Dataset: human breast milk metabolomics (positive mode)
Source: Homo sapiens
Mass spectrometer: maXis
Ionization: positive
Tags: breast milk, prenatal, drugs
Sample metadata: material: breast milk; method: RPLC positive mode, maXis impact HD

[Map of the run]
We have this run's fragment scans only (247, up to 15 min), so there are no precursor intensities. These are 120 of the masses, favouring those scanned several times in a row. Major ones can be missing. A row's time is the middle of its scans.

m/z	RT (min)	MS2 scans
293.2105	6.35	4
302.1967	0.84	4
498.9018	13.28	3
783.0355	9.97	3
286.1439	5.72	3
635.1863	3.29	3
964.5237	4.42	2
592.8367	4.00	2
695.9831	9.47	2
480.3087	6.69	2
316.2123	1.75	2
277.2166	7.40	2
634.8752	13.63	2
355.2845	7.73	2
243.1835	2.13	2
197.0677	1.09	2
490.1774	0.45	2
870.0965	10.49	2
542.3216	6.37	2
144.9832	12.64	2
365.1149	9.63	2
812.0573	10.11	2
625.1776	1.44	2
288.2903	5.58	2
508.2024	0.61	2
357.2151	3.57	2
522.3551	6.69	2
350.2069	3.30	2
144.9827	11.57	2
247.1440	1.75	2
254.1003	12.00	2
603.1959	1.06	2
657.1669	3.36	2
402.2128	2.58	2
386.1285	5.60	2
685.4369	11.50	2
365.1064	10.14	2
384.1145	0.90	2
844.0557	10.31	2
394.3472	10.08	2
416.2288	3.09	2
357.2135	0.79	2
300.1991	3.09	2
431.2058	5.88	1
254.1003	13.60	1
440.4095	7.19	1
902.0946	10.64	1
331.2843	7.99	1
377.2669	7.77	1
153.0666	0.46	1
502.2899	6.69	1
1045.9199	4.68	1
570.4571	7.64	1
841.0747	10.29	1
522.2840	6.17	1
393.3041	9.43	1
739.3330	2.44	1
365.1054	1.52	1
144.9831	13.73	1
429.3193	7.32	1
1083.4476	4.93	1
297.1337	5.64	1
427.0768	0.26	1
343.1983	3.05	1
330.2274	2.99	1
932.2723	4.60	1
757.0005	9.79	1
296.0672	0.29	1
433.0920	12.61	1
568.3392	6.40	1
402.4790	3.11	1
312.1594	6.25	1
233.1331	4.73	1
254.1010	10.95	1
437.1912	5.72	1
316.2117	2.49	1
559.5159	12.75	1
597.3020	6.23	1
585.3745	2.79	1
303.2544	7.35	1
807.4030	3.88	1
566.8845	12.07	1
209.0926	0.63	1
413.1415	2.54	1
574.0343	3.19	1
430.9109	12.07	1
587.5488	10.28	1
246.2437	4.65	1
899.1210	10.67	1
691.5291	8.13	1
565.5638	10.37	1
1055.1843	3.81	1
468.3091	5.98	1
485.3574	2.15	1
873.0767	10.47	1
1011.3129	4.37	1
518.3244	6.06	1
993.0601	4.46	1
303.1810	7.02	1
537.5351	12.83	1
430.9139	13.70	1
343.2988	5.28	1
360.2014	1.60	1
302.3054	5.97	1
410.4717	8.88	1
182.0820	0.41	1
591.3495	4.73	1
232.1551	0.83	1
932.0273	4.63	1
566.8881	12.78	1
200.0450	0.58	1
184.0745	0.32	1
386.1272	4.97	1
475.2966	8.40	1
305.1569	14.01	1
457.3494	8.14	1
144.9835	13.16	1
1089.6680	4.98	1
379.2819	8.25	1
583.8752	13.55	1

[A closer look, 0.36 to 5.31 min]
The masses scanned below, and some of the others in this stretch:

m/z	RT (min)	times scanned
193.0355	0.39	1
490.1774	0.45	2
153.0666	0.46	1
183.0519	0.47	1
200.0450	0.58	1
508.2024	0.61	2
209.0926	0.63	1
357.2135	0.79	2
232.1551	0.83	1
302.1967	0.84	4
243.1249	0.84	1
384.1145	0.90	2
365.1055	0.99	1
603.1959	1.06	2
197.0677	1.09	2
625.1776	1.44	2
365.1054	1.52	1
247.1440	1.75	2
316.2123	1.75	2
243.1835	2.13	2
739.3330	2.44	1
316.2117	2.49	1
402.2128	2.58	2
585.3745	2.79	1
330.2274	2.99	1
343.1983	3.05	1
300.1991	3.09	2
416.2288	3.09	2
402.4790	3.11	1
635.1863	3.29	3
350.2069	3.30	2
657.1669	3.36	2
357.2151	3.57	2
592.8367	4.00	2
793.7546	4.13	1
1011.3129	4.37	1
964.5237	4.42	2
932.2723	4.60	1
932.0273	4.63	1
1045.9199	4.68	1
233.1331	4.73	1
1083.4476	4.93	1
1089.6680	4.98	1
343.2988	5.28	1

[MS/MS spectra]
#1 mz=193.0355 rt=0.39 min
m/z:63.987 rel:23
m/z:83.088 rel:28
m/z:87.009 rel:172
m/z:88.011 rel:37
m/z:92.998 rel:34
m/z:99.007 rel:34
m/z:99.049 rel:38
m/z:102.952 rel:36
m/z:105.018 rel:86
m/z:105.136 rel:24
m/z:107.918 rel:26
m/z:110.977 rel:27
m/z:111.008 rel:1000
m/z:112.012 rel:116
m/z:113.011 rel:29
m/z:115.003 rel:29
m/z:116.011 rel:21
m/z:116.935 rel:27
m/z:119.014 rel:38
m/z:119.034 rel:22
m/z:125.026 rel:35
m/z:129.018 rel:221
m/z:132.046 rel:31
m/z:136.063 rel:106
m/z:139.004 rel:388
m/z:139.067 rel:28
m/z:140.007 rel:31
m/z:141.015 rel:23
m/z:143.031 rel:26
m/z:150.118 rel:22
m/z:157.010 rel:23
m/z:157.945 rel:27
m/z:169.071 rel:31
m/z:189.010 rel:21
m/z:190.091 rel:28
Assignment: Likely Citric acid, O=C(O)CC(O)(CC(=O)O)C(=O)O (C6H8O7, [M+H]+). Confidence 0.73. Class: Carboxylic acids and derivatives.
Possible structures for C6H8O7 [M+H]+ (probability):
- Citric acid, O=C(O)CC(O)(CC(=O)O)C(=O)O: 73%
- 2-(dioxiran-3-ylmethyl)-2-hydroxybutanedioic acid, O=C(O)CC(O)(CC1OO1)C(=O)O: 11%
- other: 16%
Assigned peaks:
- 87.009 C3H3O3+
- 105.018 C3H5O4+
- 111.008 C5H3O3+
- 129.018 C5H5O4+

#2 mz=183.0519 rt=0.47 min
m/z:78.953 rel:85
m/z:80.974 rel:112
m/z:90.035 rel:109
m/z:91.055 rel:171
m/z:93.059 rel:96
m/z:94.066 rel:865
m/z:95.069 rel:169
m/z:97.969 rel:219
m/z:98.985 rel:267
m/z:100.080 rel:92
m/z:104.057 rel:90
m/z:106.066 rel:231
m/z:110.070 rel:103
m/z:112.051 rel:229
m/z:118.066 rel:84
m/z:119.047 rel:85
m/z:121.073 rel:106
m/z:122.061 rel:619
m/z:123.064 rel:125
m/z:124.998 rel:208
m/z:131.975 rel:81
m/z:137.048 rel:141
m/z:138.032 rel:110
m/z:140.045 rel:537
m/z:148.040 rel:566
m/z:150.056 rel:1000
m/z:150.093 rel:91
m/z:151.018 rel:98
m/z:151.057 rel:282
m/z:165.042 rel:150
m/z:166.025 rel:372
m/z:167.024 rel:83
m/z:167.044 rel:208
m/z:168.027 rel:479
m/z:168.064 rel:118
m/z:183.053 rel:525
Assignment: Likely formula C6H6N4O3 ([M+H]+, ion C6H7N4O3+). Some main peaks are unassigned, so the spectrum may be mixed.

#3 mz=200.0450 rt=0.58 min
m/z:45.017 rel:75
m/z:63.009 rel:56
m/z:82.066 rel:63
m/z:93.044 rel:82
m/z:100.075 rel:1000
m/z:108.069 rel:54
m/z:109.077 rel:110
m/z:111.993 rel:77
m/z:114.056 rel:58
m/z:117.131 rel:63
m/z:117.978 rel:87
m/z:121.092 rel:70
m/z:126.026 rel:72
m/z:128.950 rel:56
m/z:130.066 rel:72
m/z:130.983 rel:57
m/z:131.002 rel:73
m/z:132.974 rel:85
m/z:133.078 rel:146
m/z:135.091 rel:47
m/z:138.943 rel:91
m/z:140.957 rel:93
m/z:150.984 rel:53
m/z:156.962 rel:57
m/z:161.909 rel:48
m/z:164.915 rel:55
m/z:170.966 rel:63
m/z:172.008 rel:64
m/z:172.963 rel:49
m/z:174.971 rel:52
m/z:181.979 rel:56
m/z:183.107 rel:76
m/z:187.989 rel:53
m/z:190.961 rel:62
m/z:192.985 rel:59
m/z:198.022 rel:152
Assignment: Not annotated.

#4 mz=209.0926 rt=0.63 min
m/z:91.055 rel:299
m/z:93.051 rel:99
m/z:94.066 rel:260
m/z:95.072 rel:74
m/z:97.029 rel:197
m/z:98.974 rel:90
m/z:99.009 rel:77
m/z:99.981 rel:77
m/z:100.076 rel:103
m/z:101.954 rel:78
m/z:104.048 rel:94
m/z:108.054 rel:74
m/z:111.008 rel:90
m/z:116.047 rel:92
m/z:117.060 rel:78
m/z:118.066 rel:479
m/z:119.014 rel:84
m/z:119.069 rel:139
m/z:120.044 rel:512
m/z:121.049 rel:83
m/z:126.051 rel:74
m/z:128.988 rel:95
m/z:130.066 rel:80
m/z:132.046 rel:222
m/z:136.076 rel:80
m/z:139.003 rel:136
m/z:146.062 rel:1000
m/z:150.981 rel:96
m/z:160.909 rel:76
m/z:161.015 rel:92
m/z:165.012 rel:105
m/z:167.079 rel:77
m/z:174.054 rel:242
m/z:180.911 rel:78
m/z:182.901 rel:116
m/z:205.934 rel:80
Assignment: The ion is C10H13N2O3+. Confidence 0.99.
Assigned peaks:
- 91.055 C7H7+
- 94.066 C6H8N+
- 97.029 C5H5O2+
- 99.009 C4H3O3+
- 100.076 C5H10NO+
- 111.008 C5H3O3+
- 118.066 C8H8N+
- 120.044 C7H6NO+
- 130.066 C9H8N+
- 132.046 C8H6NO+
- 136.076 C8H10NO+
- 174.054 C10H8NO2+

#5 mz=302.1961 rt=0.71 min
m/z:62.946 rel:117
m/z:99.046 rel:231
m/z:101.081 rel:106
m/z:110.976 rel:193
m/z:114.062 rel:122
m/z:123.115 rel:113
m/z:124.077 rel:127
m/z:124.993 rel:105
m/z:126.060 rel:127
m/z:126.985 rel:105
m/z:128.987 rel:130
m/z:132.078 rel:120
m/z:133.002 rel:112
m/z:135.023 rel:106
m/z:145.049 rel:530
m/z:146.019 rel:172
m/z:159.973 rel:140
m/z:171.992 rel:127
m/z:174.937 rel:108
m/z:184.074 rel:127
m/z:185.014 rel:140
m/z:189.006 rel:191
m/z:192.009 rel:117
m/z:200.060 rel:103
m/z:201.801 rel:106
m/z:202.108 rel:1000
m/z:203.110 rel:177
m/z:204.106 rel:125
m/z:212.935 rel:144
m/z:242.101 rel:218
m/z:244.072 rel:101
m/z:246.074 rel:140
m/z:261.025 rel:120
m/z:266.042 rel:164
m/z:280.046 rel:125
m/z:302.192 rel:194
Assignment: Tentative composition C15H28NO5+. Some main peaks are unassigned, so the spectrum may be mixed.

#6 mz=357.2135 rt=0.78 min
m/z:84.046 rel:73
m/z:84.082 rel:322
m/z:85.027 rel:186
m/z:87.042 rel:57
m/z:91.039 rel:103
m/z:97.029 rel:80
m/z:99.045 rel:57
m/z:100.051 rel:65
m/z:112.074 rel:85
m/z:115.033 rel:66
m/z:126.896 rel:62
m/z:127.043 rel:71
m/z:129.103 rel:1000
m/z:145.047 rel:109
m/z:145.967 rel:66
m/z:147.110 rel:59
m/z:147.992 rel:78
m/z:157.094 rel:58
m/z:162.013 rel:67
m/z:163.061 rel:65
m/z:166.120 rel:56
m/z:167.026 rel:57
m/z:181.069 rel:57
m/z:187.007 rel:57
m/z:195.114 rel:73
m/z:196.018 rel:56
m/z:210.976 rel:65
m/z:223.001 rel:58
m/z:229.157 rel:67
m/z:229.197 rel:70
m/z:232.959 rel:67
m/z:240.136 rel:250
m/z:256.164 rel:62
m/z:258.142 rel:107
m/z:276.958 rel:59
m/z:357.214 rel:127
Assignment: The ion is C16H29N4O5+. This scan alone may not settle the call. Confidence 0.95.
Possible structures (probability):
- Glu-Lys-Val, CC(C)C(NC(=O)C(CCCCN)NC(=O)C(N)CCC(=O)O)C(=O)O as [M+H-H2O]+: 16%
- CC(C)C(NC(=O)C(CCCCN)NC(=O)C1CCC(=O)N1)C(=O)O as [M+H]+ (in silico): 10%
- other: 74%
Assigned peaks:
- 84.046 C4H6NO+
- 84.082 C5H10N+
- 91.039 C3H7O3+
- 97.029 C5H5O2+
- 99.045 C5H7O2+
- 100.051 C3H6N3O+
- 129.103 C6H13N2O+
- 166.120 C5H16N3O3+
- 195.114 C10H15N2O2+
- 229.157 C11H21N2O3+
- 256.164 C12H22N3O3+
- 357.214 C16H29N4O5+ precursor

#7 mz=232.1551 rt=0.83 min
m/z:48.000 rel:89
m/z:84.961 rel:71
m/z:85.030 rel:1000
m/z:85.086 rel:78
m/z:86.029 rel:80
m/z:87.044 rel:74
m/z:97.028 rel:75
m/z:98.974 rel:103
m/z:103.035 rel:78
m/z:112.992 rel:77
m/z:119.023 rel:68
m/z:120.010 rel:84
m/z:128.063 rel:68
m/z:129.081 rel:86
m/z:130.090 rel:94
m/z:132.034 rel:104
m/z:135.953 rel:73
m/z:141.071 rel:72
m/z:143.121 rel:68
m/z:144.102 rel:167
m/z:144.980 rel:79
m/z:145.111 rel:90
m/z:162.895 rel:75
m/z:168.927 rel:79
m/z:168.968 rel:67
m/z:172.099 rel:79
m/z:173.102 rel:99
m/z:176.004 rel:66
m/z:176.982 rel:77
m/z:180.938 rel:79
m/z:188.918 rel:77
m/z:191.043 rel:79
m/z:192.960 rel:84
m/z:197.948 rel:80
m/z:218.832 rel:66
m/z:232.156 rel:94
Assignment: Tentative composition C11H22NO4+. Confidence 0.84.
Assigned peaks:
- 85.030 C4H5O2+
- 87.044 C4H7O2+
- 97.028 C5H5O2+
- 144.102 C7H14NO2+
- 172.099 C8H14NO3+
- 232.156 C11H22NO4+ precursor

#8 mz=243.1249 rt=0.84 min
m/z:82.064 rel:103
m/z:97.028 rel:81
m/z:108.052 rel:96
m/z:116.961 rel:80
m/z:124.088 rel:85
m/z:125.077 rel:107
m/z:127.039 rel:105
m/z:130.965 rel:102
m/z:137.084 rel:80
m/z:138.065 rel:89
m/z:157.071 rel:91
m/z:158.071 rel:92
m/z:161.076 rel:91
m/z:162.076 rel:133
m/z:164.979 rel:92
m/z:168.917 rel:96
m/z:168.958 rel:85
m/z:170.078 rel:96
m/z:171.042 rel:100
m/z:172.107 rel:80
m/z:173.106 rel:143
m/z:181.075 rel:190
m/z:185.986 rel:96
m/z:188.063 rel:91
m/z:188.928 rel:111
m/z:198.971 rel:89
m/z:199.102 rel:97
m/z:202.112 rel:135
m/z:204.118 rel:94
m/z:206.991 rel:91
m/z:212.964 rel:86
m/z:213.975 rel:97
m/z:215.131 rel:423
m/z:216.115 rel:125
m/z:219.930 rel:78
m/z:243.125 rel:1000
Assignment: Tentative composition C13H15N4O+. This scan alone may not settle the call.

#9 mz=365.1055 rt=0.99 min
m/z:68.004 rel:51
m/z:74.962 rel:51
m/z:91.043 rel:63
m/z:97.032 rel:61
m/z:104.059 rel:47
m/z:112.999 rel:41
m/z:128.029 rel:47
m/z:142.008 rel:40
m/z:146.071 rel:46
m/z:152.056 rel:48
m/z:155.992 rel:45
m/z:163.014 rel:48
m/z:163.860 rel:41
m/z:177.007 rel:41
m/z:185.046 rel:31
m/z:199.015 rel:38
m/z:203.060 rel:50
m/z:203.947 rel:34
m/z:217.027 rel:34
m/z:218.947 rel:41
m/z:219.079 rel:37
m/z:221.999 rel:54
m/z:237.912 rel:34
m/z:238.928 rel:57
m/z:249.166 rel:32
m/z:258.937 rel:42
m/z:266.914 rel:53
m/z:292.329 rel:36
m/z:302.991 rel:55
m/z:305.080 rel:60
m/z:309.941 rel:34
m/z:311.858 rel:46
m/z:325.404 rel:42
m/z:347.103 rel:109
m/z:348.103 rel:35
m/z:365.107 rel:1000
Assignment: Tentative composition C12H22NaO11+. This scan alone may not settle the call.

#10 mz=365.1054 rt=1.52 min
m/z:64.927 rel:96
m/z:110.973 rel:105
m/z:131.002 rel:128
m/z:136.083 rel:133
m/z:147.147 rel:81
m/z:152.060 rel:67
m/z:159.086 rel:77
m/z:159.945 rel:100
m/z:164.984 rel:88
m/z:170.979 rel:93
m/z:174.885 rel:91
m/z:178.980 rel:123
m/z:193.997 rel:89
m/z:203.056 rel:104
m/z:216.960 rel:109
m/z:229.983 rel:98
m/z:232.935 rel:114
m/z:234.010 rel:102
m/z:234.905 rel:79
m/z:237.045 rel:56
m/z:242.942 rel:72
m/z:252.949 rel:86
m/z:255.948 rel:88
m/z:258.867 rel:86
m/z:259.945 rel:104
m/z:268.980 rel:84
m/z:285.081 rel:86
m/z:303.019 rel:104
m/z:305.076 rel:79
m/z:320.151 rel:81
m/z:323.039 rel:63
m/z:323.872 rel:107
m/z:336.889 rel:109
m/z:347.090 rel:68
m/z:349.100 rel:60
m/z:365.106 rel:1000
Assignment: Tentative composition C12H22NaO11+. This scan alone may not settle the call.

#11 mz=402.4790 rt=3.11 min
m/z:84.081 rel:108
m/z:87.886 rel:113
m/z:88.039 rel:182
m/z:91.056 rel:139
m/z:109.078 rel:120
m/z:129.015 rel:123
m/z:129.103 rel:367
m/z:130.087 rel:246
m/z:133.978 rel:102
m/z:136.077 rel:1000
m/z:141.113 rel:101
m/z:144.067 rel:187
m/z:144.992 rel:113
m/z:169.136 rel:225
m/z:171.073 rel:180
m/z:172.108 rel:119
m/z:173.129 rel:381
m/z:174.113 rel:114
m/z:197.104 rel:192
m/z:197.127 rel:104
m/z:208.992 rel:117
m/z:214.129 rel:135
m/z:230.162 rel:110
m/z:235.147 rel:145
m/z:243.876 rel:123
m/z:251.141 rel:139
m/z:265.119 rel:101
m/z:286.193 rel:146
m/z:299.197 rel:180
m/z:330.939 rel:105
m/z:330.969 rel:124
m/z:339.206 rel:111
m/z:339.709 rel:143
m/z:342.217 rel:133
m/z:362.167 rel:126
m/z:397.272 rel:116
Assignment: Low-mass fragments fit 109.078 C6H9N2+, 88.039 C3H6NO2+, 84.081 C5H10N+.

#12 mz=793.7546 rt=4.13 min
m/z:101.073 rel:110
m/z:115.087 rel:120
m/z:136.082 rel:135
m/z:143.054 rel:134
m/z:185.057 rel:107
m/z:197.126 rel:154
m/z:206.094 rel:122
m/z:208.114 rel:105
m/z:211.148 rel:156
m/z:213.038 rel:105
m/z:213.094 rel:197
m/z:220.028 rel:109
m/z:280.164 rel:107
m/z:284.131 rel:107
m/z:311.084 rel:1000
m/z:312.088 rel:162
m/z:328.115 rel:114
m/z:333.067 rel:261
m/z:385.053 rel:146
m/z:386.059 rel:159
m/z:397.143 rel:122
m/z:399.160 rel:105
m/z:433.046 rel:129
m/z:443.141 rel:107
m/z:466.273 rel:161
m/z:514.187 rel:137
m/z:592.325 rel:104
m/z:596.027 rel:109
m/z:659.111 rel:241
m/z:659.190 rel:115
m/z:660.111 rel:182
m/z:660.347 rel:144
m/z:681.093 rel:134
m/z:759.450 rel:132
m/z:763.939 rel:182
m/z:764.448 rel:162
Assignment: Low-mass fragments fit 115.087 C5H11N2O+, 101.073 C4H9N2O+.

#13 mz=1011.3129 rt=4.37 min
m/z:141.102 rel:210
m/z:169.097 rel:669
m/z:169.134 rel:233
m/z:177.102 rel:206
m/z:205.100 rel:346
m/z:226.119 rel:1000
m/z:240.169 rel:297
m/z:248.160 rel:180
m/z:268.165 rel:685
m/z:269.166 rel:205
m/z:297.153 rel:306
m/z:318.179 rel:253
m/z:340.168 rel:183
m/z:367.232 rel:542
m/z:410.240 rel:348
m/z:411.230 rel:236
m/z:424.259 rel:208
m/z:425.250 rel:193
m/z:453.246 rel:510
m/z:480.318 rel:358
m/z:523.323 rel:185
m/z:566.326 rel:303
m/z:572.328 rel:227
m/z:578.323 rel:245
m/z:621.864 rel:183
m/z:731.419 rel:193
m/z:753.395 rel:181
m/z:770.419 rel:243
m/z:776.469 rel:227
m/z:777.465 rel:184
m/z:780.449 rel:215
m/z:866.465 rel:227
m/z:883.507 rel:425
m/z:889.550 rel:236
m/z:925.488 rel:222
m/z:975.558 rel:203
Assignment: No confident match or formula.

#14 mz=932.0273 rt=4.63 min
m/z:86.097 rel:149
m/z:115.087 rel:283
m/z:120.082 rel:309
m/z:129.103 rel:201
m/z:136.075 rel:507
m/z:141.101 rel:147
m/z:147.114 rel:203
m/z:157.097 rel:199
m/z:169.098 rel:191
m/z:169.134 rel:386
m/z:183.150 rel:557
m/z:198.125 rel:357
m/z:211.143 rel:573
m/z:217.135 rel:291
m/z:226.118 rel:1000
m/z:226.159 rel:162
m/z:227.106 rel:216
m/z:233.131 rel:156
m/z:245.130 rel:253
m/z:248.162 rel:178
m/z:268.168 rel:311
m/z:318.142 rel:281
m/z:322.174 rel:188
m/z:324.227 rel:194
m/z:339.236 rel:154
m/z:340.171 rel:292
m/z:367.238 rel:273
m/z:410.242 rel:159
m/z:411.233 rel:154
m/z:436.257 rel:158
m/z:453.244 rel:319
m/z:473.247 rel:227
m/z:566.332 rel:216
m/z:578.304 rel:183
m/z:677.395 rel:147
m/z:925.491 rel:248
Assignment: Low-mass fragments fit 115.087 C5H11N2O+, 86.097 C5H12N+.

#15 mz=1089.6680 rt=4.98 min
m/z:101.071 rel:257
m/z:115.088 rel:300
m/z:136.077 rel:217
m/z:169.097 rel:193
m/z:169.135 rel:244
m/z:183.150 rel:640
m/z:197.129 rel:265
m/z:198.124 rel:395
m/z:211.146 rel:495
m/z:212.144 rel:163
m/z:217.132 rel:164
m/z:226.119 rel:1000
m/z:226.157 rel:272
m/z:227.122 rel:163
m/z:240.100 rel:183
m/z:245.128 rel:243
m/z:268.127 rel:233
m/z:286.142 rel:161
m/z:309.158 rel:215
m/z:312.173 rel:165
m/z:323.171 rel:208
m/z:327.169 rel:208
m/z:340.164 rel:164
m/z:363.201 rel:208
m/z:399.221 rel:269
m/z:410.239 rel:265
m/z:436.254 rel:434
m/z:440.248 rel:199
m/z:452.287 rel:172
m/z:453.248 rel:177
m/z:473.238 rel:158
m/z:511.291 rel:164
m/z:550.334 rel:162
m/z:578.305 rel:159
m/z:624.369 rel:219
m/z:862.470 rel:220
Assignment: Low-mass fragments fit 115.088 C5H11N2O+, 101.071 C4H9N2O+.

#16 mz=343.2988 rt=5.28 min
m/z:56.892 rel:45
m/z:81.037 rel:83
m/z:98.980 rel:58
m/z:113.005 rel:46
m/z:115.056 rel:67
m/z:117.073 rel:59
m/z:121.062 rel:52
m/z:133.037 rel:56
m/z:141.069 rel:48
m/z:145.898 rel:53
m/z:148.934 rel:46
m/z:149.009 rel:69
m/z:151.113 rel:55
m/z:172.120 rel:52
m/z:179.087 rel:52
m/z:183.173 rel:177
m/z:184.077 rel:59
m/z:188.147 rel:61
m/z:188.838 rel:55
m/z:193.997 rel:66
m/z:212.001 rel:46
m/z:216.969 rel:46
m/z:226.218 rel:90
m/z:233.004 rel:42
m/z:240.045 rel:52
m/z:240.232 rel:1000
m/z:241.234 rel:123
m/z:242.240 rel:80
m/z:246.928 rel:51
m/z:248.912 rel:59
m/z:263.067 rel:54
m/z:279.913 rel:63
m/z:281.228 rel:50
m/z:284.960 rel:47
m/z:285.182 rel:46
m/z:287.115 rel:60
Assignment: Tentative composition C19H39N2O3+. Confidence 0.58.
Assigned peaks:
- 115.056 C9H7+
- 121.062 C3H9N2O3+
- 141.069 C11H9+
- 151.113 C10H15O+
- 183.173 C12H23O+
- 226.218 C14H28NO+
- 240.232 C15H30NO+

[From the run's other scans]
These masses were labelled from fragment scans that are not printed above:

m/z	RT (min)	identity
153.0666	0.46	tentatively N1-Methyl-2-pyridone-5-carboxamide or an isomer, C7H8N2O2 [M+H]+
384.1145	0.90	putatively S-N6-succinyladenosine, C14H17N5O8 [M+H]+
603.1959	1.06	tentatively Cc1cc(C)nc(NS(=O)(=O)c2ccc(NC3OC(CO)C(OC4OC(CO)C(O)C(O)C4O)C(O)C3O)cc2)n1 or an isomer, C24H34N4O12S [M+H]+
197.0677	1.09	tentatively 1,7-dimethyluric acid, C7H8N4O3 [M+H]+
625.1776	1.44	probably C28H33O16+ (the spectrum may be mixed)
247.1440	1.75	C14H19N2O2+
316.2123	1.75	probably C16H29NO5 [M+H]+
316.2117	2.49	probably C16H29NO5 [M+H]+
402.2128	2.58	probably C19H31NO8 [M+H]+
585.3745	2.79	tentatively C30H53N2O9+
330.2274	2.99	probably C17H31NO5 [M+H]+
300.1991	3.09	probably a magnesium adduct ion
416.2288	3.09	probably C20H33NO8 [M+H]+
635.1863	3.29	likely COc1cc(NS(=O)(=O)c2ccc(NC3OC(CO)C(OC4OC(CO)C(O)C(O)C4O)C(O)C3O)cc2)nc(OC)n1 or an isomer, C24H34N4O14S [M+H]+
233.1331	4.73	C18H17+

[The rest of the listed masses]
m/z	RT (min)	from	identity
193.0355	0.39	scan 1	likely Citric acid, C6H8O7 [M+H]+
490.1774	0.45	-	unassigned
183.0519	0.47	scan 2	probably C6H6N4O3 [M+H]+ (the spectrum may be mixed)
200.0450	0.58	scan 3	unassigned
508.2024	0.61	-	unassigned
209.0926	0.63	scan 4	C10H13N2O3+
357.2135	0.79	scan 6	probably C16H29N4O5+
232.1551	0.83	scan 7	tentatively C11H22NO4+
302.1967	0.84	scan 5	tentatively C15H28NO5+ (the spectrum may be mixed)
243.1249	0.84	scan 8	tentatively C13H15N4O+
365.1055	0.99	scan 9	tentatively C12H22NaO11+
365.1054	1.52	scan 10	tentatively C12H22NaO11+
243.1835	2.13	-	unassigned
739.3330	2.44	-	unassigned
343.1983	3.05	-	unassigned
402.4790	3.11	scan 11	unassigned
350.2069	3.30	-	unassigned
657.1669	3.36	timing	probably [M+Na]+ of the molecule that gives 635.1863 (C24H34N4O14S)
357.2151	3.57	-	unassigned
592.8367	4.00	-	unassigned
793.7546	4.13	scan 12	unassigned
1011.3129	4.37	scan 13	unassigned
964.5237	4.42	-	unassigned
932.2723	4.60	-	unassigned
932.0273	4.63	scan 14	unassigned
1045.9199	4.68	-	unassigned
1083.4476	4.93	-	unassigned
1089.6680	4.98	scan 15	unassigned
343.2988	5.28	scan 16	tentatively C19H39N2O3+

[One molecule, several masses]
- At 3.29 min, 2 masses probably come from one molecule, likely COc1cc(NS(=O)(=O)c2ccc(NC3OC(CO)C(OC4OC(CO)C(O)C(O)C4O)C(O)C3O)cc2)nc(OC)n1 or an isomer (C24H34N4O14S): 635.1863 [M+H]+ and 657.1669 [M+Na]+.